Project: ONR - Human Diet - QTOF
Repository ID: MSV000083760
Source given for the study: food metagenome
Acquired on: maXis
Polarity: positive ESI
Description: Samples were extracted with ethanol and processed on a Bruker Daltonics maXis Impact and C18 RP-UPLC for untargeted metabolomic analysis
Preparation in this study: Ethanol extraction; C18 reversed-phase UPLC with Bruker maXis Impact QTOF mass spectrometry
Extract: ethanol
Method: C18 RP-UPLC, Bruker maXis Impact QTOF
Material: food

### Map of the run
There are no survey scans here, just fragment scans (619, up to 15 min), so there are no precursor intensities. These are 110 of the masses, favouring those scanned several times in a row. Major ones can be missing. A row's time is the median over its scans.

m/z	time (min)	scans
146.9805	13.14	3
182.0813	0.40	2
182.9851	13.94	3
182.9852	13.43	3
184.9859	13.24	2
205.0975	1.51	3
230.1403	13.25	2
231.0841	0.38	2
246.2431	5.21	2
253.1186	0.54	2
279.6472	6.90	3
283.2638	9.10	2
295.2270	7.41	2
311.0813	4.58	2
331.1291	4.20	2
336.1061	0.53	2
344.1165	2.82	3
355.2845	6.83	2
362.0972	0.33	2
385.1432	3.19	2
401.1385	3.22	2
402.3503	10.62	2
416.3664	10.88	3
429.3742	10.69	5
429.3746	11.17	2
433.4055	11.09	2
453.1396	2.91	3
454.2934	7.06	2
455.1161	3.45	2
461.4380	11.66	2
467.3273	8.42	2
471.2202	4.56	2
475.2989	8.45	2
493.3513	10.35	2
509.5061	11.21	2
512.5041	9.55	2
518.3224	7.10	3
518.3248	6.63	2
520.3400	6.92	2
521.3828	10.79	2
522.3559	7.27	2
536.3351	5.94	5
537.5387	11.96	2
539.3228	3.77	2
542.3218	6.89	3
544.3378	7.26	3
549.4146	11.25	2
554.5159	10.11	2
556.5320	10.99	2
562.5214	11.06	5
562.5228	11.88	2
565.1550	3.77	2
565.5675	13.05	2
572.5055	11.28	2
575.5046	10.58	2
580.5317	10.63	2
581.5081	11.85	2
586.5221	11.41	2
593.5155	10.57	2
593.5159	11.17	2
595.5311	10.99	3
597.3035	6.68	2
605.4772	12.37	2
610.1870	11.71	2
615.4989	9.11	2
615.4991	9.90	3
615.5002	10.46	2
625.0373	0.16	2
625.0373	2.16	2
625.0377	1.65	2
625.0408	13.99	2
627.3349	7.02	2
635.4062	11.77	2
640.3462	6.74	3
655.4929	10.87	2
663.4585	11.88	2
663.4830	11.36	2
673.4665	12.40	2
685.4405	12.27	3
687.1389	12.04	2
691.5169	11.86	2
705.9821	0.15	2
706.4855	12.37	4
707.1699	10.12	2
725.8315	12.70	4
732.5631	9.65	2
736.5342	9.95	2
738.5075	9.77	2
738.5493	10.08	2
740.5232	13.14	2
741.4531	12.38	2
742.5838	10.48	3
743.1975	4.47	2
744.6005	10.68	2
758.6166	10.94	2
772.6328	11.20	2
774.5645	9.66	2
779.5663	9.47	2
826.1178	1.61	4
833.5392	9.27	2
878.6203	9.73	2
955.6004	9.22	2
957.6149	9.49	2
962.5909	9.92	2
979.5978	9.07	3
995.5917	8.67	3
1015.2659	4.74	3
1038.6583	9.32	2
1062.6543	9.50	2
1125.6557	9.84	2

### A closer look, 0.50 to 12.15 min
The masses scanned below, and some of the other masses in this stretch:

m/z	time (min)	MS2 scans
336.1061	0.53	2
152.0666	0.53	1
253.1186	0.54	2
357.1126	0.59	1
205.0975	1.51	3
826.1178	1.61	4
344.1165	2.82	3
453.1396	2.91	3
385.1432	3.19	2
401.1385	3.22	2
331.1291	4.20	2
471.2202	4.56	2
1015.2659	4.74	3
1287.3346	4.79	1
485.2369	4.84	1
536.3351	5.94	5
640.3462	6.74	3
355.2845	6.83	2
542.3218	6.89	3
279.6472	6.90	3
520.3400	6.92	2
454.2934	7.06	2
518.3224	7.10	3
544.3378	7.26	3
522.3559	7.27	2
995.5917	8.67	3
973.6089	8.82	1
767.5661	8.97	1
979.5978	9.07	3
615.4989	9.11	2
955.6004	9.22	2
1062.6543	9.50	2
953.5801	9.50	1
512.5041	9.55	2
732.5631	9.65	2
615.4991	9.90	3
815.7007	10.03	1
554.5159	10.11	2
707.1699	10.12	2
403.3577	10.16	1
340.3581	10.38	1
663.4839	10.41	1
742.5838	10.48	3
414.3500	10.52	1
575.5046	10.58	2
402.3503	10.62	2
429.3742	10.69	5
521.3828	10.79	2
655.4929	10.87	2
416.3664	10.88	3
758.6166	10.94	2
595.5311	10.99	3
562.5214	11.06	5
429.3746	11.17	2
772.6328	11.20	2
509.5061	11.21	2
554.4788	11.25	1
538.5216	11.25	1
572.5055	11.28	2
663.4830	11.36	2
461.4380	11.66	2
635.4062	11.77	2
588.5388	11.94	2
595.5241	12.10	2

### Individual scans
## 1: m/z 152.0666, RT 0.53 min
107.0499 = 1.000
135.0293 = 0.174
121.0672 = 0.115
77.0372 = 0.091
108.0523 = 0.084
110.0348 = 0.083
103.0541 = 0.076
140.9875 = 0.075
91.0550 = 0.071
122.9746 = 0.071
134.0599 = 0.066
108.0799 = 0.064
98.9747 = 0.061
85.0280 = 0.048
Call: No confident formula. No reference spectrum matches.

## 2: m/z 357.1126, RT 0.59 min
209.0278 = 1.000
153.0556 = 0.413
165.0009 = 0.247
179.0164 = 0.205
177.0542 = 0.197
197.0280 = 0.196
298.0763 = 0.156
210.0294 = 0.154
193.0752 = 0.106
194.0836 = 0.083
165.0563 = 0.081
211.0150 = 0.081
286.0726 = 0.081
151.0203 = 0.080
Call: C15H21N2O6S+; most likely C15H20N2O6S as [M+H]+. No structure assigned. Confidence 0.86.
Peaks:
- 153.0556: C8H9O3+
- 165.0009: C8H5O2S+
- 177.0542: C10H9O3+
- 179.0164: C9H7O2S+
- 193.0752: C13H9N2+
- 209.0278: C10H9O3S+

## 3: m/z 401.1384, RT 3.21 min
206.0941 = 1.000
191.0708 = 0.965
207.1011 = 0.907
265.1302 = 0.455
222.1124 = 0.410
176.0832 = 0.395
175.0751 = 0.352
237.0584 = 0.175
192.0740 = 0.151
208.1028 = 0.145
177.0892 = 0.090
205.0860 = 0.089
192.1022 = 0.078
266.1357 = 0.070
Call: Ranked ion formulas (unconfirmed): C17H25N2O7S+ 0.50. If right, neutral C17H24N2O7S, [M+H]+. If C17H25N2O7S+: fragment formulas: 237.0584 C12H13O3S+, 222.1124 C12H16NO3+, 207.1011 C12H15O3+, 205.0860 C12H13O3+, 192.1022 C11H14NO2+, 191.0708 C11H11O3+, 175.0751 C11H11O2+. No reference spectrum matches.

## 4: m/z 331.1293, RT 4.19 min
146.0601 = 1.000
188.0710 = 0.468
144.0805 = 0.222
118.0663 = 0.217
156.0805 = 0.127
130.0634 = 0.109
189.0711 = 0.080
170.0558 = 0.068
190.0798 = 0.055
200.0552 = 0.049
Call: Low-mass fragments fit 170.0558 C6H8N3O3+, 156.0805 C11H10N+, 144.0805 C10H10N+. No confident formula. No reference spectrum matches.

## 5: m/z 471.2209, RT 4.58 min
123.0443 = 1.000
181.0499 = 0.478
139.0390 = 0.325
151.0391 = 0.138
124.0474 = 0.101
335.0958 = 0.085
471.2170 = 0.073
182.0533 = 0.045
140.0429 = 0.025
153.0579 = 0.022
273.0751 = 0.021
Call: C21H36NaO10+; most likely C21H36O10 as [M+Na]+. No structure assigned. This scan alone may not settle the call. Confidence 0.88.
Peaks:
- 123.0443: C7H7O2+
- 139.0390: C7H7O3+
- 151.0391: C8H7O3+
- 181.0499: C9H9O4+
- 335.0958: C11H20NaO10+
- 471.2170: precursor

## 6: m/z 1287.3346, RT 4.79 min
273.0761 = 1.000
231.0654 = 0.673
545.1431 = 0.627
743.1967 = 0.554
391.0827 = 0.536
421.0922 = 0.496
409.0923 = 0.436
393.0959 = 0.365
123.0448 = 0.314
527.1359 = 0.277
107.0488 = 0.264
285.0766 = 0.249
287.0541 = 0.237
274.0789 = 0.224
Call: Low-mass fragments fit 123.0448 C7H7O2+. No confident formula. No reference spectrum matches.

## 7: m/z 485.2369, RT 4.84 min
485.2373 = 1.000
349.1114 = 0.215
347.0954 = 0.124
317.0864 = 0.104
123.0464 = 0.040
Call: C22H38NaO10+; most likely C22H38O10 as [M+Na]+. No structure assigned. This scan alone may not settle the call. Confidence 0.87.
Peaks:
- 317.0864: C13H17O9+
- 347.0954: C12H20NaO10+
- 349.1114: C12H22NaO10+
- 485.2373: precursor
Ranked candidates for C22H38O10 [M+Na]+:
- 0.22 Linalool-3-Rutinoside, C=CC(C)(CCC=C(C)C)OC1OC(COC2OC(C)C(O)C(O)C2O)C(O)C(O)C1O
- 0.04 C=CC(C)(CCC=C(C)C)OC1OC(CO)C(O)C(OC2OC(C)C(O)C(O)C2O)C1O
- 0.03 C=CC(C)(CCC=C(C)C)OC1OC(CO)C(O)C(O)C1OC1OC(C)C(O)C(O)C1O
- 0.71 other

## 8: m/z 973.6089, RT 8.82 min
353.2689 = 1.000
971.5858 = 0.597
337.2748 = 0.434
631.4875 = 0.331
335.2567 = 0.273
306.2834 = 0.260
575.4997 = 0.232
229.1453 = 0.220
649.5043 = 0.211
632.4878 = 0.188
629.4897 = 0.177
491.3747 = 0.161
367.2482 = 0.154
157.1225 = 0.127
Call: Mass differences fit C12H20O10 to 649.5043. Low-mass fragments fit 157.1225 C9H17O2+. No confident formula. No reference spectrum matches.

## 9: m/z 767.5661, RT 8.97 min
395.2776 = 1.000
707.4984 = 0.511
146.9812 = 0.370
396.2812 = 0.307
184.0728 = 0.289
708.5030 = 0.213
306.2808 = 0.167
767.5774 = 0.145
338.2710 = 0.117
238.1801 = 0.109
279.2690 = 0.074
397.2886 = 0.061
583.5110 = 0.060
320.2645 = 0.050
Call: Best ion formula, uncertain: C42H80NaO10+. This scan alone may not settle the call.

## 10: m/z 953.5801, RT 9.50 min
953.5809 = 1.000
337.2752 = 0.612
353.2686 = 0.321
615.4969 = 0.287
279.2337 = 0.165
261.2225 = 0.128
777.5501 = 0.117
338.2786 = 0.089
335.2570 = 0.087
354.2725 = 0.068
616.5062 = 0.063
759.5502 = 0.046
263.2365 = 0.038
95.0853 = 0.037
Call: Mass differences fit C6H8O6 to 777.5501. Low-mass fragments fit 95.0853 C7H11+. No confident formula. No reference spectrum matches.

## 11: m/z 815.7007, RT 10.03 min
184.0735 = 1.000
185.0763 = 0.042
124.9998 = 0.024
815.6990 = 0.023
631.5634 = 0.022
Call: SM 42:1;O2, C47H95N2O6P, [M+H]+; sphingomyelin by its class-specific fragments. Only the total of carbons and double bonds is known.
Peaks:
- 184.0735: C5H15NO4P+
- 815.6990: precursor

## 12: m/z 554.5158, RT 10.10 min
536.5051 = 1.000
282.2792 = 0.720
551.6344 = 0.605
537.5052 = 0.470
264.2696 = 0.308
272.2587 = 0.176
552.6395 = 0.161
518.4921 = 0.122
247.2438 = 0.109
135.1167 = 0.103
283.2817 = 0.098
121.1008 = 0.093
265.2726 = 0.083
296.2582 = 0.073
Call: C34H68NO4+; most likely C34H67NO4 as [M+H]+. No structure assigned. Confidence 0.97.
Peaks:
- 121.1008: C9H13+
- 135.1167: C10H15+
- 264.2696: C18H34N+
- 272.2587: C16H34NO2+
- 282.2792: C18H36NO+
- 296.2582: C18H34NO2+
- 518.4921: C34H64NO2+ loss of 2 H2O
- 536.5051: C34H66NO3+ loss of H2O

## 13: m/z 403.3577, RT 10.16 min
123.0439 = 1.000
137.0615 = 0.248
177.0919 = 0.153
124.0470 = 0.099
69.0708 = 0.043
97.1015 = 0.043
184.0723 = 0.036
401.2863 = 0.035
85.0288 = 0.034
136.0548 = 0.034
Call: Best ion formula, uncertain: C27H47O2+. Confidence 0.71.
Peaks:
- 69.0708: C5H9+
- 97.1015: C7H13+
- 123.0439: C7H7O2+
- 177.0919: C11H13O2+
Ranked candidates for C27H46O2 [M+H]+:
- 0.14 CCCCCCCCCCCCCCCCCCCCCC1=CC(=O)C=CC1=O (in silico)
- 0.06 2-henicos-1-enylbenzene-1,3-diol, CCCCCCCCCCCCCCCCCCCC=Cc1c(O)cccc1O
- 0.80 other

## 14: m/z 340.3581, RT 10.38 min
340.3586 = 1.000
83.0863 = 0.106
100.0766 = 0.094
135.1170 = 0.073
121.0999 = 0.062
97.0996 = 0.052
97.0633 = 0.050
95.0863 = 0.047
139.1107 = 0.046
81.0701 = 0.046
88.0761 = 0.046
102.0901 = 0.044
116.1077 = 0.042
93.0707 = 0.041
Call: The ion is C22H46NO+. May be an in-source fragment. Confidence 0.95.
Peaks:
- 81.0701: C6H9+
- 83.0863: C6H11+
- 88.0761: C4H10NO+
- 93.0707: C7H9+
- 95.0863: C7H11+
- 100.0766: C5H10NO+
- 116.1077: C6H14NO+
- 135.1170: C10H15+
- 340.3586: precursor

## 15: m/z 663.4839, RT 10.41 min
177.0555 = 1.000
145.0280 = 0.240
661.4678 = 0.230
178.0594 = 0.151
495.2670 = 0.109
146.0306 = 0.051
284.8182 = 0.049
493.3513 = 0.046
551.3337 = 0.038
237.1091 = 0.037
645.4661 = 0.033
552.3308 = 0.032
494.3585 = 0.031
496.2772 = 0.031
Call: C39H67O8+; most likely C39H66O8 as [M+H]+. No structure assigned. Confidence 0.95. Class: Cinnamic acids and derivatives.
Peaks:
- 145.0280: C9H5O2+
- 177.0555: C10H9O3+
- 493.3513: C29H49O6+
Ranked candidates for C39H66O8 [M+H]+:
- 0.46 COc1cc(C=CC(=O)OCCCCCCCCCCCCCCCCCCCCCCCCCC(=O)OCC(O)CO)ccc1O
- 0.54 other

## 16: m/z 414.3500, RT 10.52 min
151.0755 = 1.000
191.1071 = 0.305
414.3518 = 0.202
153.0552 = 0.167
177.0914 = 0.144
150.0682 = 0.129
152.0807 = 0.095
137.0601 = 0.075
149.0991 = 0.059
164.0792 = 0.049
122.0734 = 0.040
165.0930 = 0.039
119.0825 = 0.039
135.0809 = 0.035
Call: Low-mass fragments fit 153.0552 C8H9O3+, 137.0601 C8H9O2+. Ranked ion formulas (unconfirmed): C24H49NO2P+ 0.13. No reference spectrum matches.

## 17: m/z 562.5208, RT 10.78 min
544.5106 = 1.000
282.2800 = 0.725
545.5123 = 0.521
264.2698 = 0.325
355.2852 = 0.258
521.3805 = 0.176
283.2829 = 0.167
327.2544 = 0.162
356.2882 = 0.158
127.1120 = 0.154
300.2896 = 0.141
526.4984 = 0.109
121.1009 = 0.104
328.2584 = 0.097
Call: Lipid: Cer 18:1;O2/18:2 (C36H67NO3, [M+H]+). Double-bond positions are not determined.
Peaks:
- 121.1009: C9H13+
- 127.1120: C8H15O+
- 264.2698: C18H34N+
- 282.2800: C18H36NO+
- 300.2896: C18H38NO2+
- 526.4984: C36H64NO+ loss of 2 H2O
- 544.5106: C36H66NO2+ loss of H2O

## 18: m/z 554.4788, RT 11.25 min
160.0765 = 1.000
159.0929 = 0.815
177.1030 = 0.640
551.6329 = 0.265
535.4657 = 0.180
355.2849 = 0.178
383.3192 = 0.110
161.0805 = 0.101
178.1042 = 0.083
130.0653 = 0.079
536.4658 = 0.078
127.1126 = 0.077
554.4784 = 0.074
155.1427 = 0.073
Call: Tentatively the lipid FA 26:1 amide of serotonin (C36H60N2O2, [M+H]+). What was isolated is the M+1 isotope of that ion. Confidence 0.63.

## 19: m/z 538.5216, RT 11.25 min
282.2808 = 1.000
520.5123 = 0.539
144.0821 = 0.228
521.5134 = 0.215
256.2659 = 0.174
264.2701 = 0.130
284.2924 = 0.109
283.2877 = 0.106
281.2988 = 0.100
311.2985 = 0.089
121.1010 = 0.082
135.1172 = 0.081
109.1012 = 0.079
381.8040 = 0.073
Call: Best ion formula, uncertain: C34H68NO3+.

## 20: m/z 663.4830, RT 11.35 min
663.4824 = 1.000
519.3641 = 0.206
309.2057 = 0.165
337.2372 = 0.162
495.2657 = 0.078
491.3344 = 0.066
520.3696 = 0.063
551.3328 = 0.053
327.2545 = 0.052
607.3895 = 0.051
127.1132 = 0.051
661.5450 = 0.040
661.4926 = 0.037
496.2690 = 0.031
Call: No confident formula. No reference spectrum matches.

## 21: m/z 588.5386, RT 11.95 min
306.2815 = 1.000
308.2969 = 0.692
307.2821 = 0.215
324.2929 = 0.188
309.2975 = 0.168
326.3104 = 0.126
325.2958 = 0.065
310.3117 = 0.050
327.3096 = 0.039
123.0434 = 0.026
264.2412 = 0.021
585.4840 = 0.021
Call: Best ion formula, uncertain: C38H70NO3+. This scan alone may not settle the call.

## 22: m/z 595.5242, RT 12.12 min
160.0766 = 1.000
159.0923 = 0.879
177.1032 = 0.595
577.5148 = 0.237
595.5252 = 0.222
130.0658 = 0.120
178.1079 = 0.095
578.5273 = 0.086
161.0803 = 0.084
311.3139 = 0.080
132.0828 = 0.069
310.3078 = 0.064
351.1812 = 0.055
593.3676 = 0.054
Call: Mass differences fit H2O to 577.5148. Low-mass fragments fit 159.0923 C10H11N2+, 130.0658 C9H8N+. Commonly read as 159.0923 (tryptophan immonium), though other structures fit. No confident formula. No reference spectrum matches.

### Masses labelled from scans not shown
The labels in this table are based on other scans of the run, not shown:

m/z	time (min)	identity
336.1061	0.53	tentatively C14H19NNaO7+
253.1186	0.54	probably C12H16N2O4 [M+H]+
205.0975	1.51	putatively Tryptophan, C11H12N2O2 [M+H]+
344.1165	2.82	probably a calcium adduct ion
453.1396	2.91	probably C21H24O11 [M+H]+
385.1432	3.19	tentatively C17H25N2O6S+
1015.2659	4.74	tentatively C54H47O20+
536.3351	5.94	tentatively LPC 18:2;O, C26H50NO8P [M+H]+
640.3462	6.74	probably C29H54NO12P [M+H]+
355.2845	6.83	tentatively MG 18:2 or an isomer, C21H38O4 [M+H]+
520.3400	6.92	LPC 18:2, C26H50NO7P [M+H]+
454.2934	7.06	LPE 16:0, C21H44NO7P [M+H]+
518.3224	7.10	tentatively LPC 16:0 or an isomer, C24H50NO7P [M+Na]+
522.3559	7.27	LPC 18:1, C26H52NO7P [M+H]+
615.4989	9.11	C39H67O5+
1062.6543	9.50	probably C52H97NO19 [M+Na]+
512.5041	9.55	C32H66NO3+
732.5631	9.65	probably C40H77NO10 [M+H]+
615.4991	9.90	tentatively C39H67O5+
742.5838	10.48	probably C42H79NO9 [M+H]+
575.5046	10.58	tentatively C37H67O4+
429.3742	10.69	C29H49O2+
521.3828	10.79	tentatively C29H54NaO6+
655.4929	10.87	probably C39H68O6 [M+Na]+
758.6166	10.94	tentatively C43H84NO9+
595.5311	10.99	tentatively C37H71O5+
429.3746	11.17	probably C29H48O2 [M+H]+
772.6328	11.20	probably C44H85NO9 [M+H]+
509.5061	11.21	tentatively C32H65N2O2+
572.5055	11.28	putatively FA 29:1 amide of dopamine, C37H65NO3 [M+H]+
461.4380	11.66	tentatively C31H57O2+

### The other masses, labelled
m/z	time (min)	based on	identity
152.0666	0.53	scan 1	unassigned
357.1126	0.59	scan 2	probably C15H20N2O6S [M+H]+
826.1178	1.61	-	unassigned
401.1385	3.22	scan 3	unassigned
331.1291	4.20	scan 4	unassigned
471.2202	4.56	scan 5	probably C21H36O10 [M+Na]+
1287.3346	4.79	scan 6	unassigned
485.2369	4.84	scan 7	probably C22H38O10 [M+Na]+
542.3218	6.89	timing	probably [M+Na]+ of the molecule that gives 520.3400 (LPC 18:2)
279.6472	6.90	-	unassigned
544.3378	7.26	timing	probably [M+Na]+ of the molecule that gives 522.3559 (LPC 18:1)
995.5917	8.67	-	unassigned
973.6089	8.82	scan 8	unassigned
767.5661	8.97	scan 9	tentatively C42H80NaO10+
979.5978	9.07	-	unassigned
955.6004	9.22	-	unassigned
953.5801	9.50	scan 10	unassigned
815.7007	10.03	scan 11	SM 42:1;O2, C47H95N2O6P [M+H]+
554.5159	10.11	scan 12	probably C34H67NO4 [M+H]+
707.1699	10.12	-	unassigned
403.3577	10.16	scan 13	tentatively C27H47O2+
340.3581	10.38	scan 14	C22H46NO+
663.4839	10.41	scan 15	probably C39H66O8 [M+H]+
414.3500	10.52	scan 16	unassigned
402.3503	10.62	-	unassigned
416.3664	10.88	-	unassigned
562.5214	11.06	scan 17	Cer 18:1;O2/18:2, C36H67NO3 [M+H]+
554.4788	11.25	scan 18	perhaps an isotope peak of C36H61N2O2+
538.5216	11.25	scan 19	tentatively C34H68NO3+
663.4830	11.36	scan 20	unassigned
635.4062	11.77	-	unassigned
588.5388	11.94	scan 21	tentatively C38H70NO3+
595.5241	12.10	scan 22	unassigned

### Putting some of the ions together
- At 6.92 min, 2 masses probably come from one molecule, LPC 18:2 (C26H50NO7P): 520.3400 [M+H]+ and 542.3218 [M+Na]+.
- At 7.27 min, 2 masses probably come from one molecule, LPC 18:1 (C26H52NO7P): 522.3559 [M+H]+ and 544.3378 [M+Na]+.